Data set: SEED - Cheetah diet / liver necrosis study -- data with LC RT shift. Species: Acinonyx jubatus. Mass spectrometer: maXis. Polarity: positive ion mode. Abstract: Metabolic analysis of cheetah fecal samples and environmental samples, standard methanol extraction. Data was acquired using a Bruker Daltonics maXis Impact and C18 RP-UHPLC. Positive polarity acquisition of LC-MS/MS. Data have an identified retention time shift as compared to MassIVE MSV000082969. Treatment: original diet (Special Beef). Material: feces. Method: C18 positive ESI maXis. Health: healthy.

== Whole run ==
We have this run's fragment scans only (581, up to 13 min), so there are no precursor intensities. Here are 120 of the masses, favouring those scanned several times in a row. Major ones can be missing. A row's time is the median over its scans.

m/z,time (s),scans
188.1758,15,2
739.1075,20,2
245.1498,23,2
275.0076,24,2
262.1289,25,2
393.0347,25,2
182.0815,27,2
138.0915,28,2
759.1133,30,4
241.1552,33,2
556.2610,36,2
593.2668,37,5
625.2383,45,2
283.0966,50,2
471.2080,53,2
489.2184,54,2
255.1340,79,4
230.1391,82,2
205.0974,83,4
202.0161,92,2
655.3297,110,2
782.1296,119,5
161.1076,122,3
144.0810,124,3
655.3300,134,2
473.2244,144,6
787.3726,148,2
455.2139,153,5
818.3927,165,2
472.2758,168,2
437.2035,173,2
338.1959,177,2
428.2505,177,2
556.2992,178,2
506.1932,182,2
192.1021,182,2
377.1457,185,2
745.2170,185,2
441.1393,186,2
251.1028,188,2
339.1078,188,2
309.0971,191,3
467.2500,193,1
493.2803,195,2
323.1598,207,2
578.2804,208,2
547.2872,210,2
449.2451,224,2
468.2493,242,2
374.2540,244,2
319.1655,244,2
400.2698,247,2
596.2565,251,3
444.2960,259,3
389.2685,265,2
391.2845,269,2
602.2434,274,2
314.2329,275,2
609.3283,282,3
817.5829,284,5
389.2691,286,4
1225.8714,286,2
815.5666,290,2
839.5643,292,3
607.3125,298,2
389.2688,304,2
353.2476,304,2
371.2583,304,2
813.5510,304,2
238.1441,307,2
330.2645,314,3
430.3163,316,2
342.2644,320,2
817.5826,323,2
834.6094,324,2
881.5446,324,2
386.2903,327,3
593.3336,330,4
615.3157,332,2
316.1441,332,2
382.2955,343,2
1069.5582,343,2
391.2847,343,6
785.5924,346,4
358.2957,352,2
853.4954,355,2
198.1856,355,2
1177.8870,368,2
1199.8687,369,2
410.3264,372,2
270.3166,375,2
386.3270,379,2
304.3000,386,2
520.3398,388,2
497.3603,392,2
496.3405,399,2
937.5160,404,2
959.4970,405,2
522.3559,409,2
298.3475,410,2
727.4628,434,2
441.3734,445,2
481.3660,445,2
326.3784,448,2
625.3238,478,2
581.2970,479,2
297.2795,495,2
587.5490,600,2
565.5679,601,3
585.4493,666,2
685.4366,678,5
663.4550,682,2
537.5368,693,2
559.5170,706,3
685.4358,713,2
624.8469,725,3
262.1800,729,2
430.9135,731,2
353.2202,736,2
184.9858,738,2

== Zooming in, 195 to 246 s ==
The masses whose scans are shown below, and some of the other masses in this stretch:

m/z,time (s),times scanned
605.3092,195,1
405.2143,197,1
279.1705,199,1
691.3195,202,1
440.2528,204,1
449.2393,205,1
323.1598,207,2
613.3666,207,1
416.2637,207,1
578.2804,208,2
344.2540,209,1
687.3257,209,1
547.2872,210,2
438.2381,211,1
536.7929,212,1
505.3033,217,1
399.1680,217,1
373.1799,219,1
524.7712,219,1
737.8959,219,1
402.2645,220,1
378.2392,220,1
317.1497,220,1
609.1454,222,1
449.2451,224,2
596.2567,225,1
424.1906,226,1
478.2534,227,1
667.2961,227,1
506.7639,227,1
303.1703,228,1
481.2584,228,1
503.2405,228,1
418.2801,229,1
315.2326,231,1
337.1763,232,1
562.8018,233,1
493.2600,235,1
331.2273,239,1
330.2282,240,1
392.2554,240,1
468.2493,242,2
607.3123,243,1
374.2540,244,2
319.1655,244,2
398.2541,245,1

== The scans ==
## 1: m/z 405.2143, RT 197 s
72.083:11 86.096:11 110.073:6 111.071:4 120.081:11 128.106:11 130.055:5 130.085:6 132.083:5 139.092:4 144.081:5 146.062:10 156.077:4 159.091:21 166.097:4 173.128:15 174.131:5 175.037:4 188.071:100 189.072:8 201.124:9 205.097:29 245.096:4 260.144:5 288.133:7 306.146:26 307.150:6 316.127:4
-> Likely CC(C)C(N)C(=O)NC(C(=O)NC(Cc1c[nH]c2ccccc12)C(=O)O)C(C)O or a close isomer (C20H28N4O5, [M+H]+).
Peaks:
  260.144 C19H18N+
  205.097 C11H13N2O2+
  201.124 C9H17N2O3+
  188.071 C11H10NO2+
  159.091 C10H11N2+
  144.081 C10H10N+
  120.081 C8H10N+
  86.096 C5H12N+

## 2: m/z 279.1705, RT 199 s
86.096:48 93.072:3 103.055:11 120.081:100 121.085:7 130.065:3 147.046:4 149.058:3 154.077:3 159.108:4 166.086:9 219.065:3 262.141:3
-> Tentatively H-Phe-Leu-OH, CC(C)CC(NC(=O)C(N)Cc1ccccc1)C(=O)O or a related isomer (C15H22N2O3, [M+H]+).
Peaks:
  166.086 C9H12NO2+
  120.081 C8H10N+
  103.055 C8H7+
  86.096 C5H12N+

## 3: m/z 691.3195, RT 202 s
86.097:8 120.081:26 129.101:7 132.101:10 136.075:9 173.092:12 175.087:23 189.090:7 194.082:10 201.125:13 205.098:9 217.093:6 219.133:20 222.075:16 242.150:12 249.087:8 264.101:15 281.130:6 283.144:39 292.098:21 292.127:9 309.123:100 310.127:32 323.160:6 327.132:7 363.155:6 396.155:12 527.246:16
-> Ion formula probably C33H47N4O12+. This scan alone may not settle the call.
Peaks:
  527.246 C24H37N3O10+•
  396.155 C21H22N3O5+
  363.155 C18H23N2O6+
  323.160 C16H23N2O5+
  292.098 C6H18N3O10+
  283.144 C17H19N2O2+
  264.101 C15H12N4O+•
  249.087 C12H13N2O4+
  242.150 C11H20N3O3+
  222.075 C9H10N4O3+•
  219.133 C9H19N2O4+
  217.093 C7H13N4O4+
  205.098 C11H13N2O2+
  194.082 C10H12NO3+
  175.087 C10H11N2O+
  173.092 C7H13N2O3+
  136.075 C8H10NO+
  120.081 C8H10N+
  86.097 C5H12N+

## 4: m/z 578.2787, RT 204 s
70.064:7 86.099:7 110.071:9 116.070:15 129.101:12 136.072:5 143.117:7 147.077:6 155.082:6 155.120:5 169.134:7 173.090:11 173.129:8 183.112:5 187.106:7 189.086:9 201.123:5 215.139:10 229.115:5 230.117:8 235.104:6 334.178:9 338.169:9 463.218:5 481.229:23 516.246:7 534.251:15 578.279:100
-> Small ions: 173.129 C8H17N2O2+, 169.134 C9H17N2O+, 155.082 C7H11N2O2+, 116.070 C5H10NO2+.

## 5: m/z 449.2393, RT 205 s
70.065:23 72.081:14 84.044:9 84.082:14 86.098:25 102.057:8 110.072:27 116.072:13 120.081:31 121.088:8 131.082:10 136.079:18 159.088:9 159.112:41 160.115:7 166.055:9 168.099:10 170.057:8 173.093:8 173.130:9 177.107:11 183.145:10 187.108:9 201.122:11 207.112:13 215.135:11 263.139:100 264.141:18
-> Likely formula C22H32N4O6 ([M+H]+, ion C22H33N4O6+).
Chance of each structure for C22H32N4O6 [M+H]+:
  CC(C)C(NC(=O)C(N)CO)C(=O)N1CCCC1C(=O)NC(Cc1ccccc1)C(=O)O (in silico), p=5%
  NC(CCCCNCC(=O)O)C(=O)N1CCCC1C(=O)NC(Cc1ccccc1)C(=O)O (in silico), p=3%
  CC(C)C(NC(=O)C(N)CO)C(=O)NC(Cc1ccccc1)C(=O)N1CCCC1C(=O)O (in silico), p=3%
  none of these, p=89%
Peaks:
  263.139 C14H19N2O3+
  207.112 C11H15N2O2+
  187.108 C8H15N2O3+
  173.093 C7H13N2O3+
  170.057 C6H8N3O3+
  168.099 C4H14N3O4+
  159.088 C5H11N4O2+
  131.082 C5H11N2O2+
  120.081 C8H10N+
  116.072 C5H10NO2+
  110.072 C5H8N3+
  84.044 C4H6NO+
  72.081 C4H10N+
  70.065 C4H8N+

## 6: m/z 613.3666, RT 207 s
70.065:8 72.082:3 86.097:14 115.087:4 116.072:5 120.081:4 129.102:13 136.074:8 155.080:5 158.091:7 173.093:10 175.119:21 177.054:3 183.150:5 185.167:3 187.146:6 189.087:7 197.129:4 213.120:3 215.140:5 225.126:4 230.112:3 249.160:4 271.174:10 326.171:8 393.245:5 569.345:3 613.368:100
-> Likely formula C27H48N8O8 ([M+H]+, ion C27H49N8O8+).
Peaks:
  613.368 C27H49N8O8+ precursor
  393.245 C15H33N6O6+
  326.171 C15H24N3O5+
  249.160 C14H21N2O2+
  230.112 C7H14N6O3+•
  225.126 C14H15N3+•
  215.140 C10H19N2O3+
  197.129 C10H17N2O2+
  189.087 C7H13N2O4+
  183.150 C10H19N2O+
  177.054 C10H9O3+
  175.119 C6H15N4O2+
  173.093 C7H13N2O3+
  129.102 C6H13N2O+
  120.081 C8H10N+
  115.087 C5H11N2O+
  86.097 C5H12N+
  72.082 C4H10N+
  70.065 C4H8N+

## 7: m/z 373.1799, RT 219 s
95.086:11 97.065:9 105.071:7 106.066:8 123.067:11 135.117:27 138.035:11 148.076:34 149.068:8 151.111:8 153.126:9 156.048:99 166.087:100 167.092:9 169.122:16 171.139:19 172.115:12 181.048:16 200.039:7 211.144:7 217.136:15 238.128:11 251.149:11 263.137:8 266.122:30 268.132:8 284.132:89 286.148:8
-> Small ions: 169.122 C10H17O2+, 166.087 C9H12NO2+, 135.117 C10H15+, 123.067 C5H7N4+, 106.066 C7H8N+, 97.065 C6H9O+, 95.086 C7H11+.

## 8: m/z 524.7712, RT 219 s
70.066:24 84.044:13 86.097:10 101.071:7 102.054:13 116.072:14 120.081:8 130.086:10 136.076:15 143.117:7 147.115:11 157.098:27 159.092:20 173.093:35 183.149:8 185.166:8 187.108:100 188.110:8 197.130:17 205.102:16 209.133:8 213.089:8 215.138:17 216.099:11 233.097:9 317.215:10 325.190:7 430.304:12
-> Small ions: 159.092 C10H11N2+, 157.098 C7H13N2O2+, 136.076 C8H10NO+, 120.081 C8H10N+, 101.071 C4H9N2O+, 86.097 C5H12N+.

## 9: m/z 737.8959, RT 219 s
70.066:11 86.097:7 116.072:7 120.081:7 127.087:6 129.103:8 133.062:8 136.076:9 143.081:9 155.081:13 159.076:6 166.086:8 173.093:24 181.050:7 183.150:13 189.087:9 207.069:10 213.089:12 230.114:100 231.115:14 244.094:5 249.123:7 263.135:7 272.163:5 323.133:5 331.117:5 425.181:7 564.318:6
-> Small ions: 173.093 C7H13N2O3+, 155.081 C7H11N2O2+, 136.076 C8H10NO+, 127.087 C6H11N2O+, 86.097 C5H12N+.

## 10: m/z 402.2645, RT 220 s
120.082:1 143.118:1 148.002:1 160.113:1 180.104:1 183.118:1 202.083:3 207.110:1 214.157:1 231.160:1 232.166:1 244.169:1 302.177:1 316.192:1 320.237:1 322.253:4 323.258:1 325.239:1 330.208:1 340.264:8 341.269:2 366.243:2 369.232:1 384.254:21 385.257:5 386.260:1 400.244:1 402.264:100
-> Likely formula C24H35NO4 ([M+H]+, ion C24H36NO4+).
Peaks:
  402.264 C24H36NO4+ precursor
  384.254 C24H34NO3+ (H2O lost)
  366.243 C24H32NO2+ (2 H2O lost)
  340.264 C23H34NO+ (CH2O3 lost)
  330.208 C20H28NO3+ (C4H8O lost)
  322.253 C23H32N+ (CH4O4 lost)
  320.237 C23H30N+
  244.169 C16H22NO+
  231.160 C12H23O4+
  160.113 C11H14N+

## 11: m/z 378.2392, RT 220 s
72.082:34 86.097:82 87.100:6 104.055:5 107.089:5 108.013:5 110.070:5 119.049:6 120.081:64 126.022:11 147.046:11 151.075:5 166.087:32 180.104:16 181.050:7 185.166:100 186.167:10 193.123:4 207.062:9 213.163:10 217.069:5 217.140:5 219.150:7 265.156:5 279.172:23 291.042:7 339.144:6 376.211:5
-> Likely formula C20H31N3O4 ([M+H]+, ion C20H32N3O4+). Likely class: Polypeptides.
Chance of each structure for C20H31N3O4 [M+H]+:
  Val-Leu-Phe, CC(C)CC(NC(=O)C(N)C(C)C)C(=O)NC(Cc1ccccc1)C(=O)O, p=19%
  Val-Ile-Phe, CCC(C)C(NC(=O)C(N)C(C)C)C(=O)NC(Cc1ccccc1)C(=O)O, p=8%
  none of these, p=73%
Peaks:
  219.150 C13H19N2O+
  213.163 C16H21+
  193.123 C12H17O2+
  185.166 C10H21N2O+
  181.050 C9H9O4+
  166.087 C9H12NO2+
  120.081 C8H10N+
  119.049 C8H7O+
  110.070 C5H8N3+
  86.097 C5H12N+

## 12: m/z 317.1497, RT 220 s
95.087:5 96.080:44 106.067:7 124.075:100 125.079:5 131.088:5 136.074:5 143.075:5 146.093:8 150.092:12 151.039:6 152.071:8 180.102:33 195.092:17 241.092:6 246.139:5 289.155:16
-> Likely formula C17H20N2O4 ([M+H]+, ion C17H21N2O4+).
Peaks:
  289.155 C16H21N2O3+ (CO lost)
  195.092 C13H11N2+
  180.102 C10H14NO2+
  152.071 C8H10NO2+
  151.039 C8H7O3+
  150.092 C9H12NO+
  124.075 C7H10NO+
  96.080 C6H10N+

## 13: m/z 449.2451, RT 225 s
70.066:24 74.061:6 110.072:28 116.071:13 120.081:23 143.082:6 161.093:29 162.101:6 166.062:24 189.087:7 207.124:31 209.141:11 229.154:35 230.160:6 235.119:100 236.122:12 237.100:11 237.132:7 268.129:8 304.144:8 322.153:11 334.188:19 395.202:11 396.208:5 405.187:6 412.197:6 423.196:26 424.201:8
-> Likely magnesium adduct ion: MgC17H37N4O8+.

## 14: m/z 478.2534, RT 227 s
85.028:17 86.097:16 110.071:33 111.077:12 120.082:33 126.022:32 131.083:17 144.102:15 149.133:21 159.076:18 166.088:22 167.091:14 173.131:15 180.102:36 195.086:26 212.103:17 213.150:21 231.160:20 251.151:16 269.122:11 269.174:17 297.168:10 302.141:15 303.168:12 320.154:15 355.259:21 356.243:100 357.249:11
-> Small ions: 159.076 C6H11N2O3+, 149.133 C11H17+, 144.102 C7H14NO2+, 110.071 C5H8N3+.

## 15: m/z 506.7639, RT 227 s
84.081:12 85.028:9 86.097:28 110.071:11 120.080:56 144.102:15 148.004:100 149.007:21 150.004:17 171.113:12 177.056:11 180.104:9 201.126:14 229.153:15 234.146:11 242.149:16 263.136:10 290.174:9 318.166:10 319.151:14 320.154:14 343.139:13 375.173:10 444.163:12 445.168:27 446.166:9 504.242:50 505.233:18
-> Small ions: 171.113 C8H15N2O2+, 144.102 C7H14NO2+, 86.097 C5H12N+.

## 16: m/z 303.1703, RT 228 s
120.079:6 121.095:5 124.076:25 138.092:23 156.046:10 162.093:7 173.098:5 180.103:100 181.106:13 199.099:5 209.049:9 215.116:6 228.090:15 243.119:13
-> Ion formula probably C17H23N2O3+.
Peaks:
  228.090 C13H12N2O2+•
  180.103 C10H14NO2+
  138.092 C8H12NO+
  124.076 C7H10NO+

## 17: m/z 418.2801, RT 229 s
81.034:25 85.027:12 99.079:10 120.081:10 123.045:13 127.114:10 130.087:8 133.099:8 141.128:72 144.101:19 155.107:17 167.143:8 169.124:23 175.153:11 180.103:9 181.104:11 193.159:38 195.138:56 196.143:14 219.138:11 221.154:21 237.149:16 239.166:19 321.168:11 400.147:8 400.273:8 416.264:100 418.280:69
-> Ion formula probably C21H40NO7+.
Peaks:
  418.280 C21H40NO7+ precursor
  221.154 C14H21O2+
  219.138 C14H19O2+
  195.138 C12H19O2+
  193.159 C13H21O+
  167.143 C11H19O+
  155.107 C9H15O2+
  144.101 C7H14NO2+
  141.128 C9H17O+
  130.087 C6H12NO2+
  123.045 C7H7O2+
  120.081 C8H10N+
  81.034 C5H5O+

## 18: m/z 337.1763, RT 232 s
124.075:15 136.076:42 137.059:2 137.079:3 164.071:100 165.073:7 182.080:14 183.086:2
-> Ion formula probably C17H25N2O5+.
Peaks:
  164.071 C9H10NO2+
  136.076 C8H10NO+
  124.075 C7H10NO+

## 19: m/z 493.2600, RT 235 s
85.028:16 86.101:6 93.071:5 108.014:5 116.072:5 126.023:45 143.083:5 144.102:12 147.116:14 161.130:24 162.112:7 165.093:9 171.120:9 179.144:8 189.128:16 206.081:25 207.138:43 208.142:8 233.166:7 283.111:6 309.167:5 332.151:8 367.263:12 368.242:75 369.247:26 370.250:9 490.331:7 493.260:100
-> Small ions: 144.102 C7H14NO2+, 85.028 C4H5O2+.

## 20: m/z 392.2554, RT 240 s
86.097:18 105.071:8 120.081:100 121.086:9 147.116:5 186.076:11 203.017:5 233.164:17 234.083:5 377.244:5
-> Tentatively Phe-Leu-Ile, CCC(C)C(NC(=O)C(CC(C)C)NC(=O)C(N)Cc1ccccc1)C(=O)O or a related isomer (C21H33N3O4, [M+H]+).
Peaks:
  186.076 C8H12NO4+
  120.081 C8H10N+
  105.071 C8H9+
  86.097 C5H12N+

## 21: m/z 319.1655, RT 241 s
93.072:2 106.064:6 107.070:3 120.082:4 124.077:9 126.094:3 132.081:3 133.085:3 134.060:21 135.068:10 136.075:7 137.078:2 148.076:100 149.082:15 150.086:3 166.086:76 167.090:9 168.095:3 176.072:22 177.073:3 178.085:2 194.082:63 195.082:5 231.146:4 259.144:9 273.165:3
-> Likely formula C17H22N2O4 ([M+H]+, ion C17H23N2O4+).
Peaks:
  259.144 C15H19N2O2+ (C2H4O2 lost)
  194.082 C10H12NO3+
  176.072 C10H10NO2+
  166.086 C9H12NO2+
  148.076 C9H10NO+
  136.075 C8H10NO+
  134.060 C8H8NO+
  120.082 C8H10N+

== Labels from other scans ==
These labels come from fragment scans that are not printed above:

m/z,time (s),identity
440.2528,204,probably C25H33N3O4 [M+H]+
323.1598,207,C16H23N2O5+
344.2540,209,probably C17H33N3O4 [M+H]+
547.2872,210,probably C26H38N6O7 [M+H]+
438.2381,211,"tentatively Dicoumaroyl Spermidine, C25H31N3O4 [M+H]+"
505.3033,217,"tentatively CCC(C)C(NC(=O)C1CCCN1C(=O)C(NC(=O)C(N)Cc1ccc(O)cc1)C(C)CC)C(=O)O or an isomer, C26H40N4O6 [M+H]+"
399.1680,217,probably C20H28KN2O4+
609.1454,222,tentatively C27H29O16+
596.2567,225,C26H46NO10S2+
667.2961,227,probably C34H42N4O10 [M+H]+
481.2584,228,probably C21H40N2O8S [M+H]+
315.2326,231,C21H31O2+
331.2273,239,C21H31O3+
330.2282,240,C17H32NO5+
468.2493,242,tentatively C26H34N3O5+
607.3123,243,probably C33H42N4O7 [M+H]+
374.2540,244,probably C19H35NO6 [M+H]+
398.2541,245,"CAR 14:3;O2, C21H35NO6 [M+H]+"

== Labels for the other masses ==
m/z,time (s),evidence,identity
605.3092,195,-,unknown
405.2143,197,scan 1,"likely CC(C)C(N)C(=O)NC(C(=O)NC(Cc1c[nH]c2ccccc12)C(=O)O)C(C)O or an isomer, C20H28N4O5 [M+H]+"
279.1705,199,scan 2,"tentatively H-Phe-Leu-OH or an isomer, C15H22N2O3 [M+H]+"
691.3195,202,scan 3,tentatively C33H47N4O12+
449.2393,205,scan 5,probably C22H32N4O6 [M+H]+
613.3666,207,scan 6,probably C27H48N8O8 [M+H]+
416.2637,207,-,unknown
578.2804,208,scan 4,unknown
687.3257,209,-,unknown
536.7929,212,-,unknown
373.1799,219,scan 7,unknown
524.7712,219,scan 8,unknown
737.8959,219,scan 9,unknown
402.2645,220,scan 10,probably C24H35NO4 [M+H]+
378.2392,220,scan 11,probably C20H31N3O4 [M+H]+
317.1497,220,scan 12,probably C17H20N2O4 [M+H]+
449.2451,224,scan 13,probably a magnesium adduct ion
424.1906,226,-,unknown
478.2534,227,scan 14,unknown
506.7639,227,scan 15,unknown
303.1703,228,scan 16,tentatively C17H23N2O3+
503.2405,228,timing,probably [M+Na]+ of the molecule that gives 481.2584 (C21H40N2O8S)
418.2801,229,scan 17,tentatively C21H40NO7+
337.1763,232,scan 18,tentatively C17H25N2O5+
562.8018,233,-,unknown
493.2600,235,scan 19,unknown
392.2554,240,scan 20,"tentatively Phe-Leu-Ile or an isomer, C21H33N3O4 [M+H]+"
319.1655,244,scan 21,probably C17H22N2O4 [M+H]+

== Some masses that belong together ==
- At 228 s, 2 masses probably come from one molecule, C21H40N2O8S: 481.2584 [M+H]+ and 503.2405 [M+Na]+.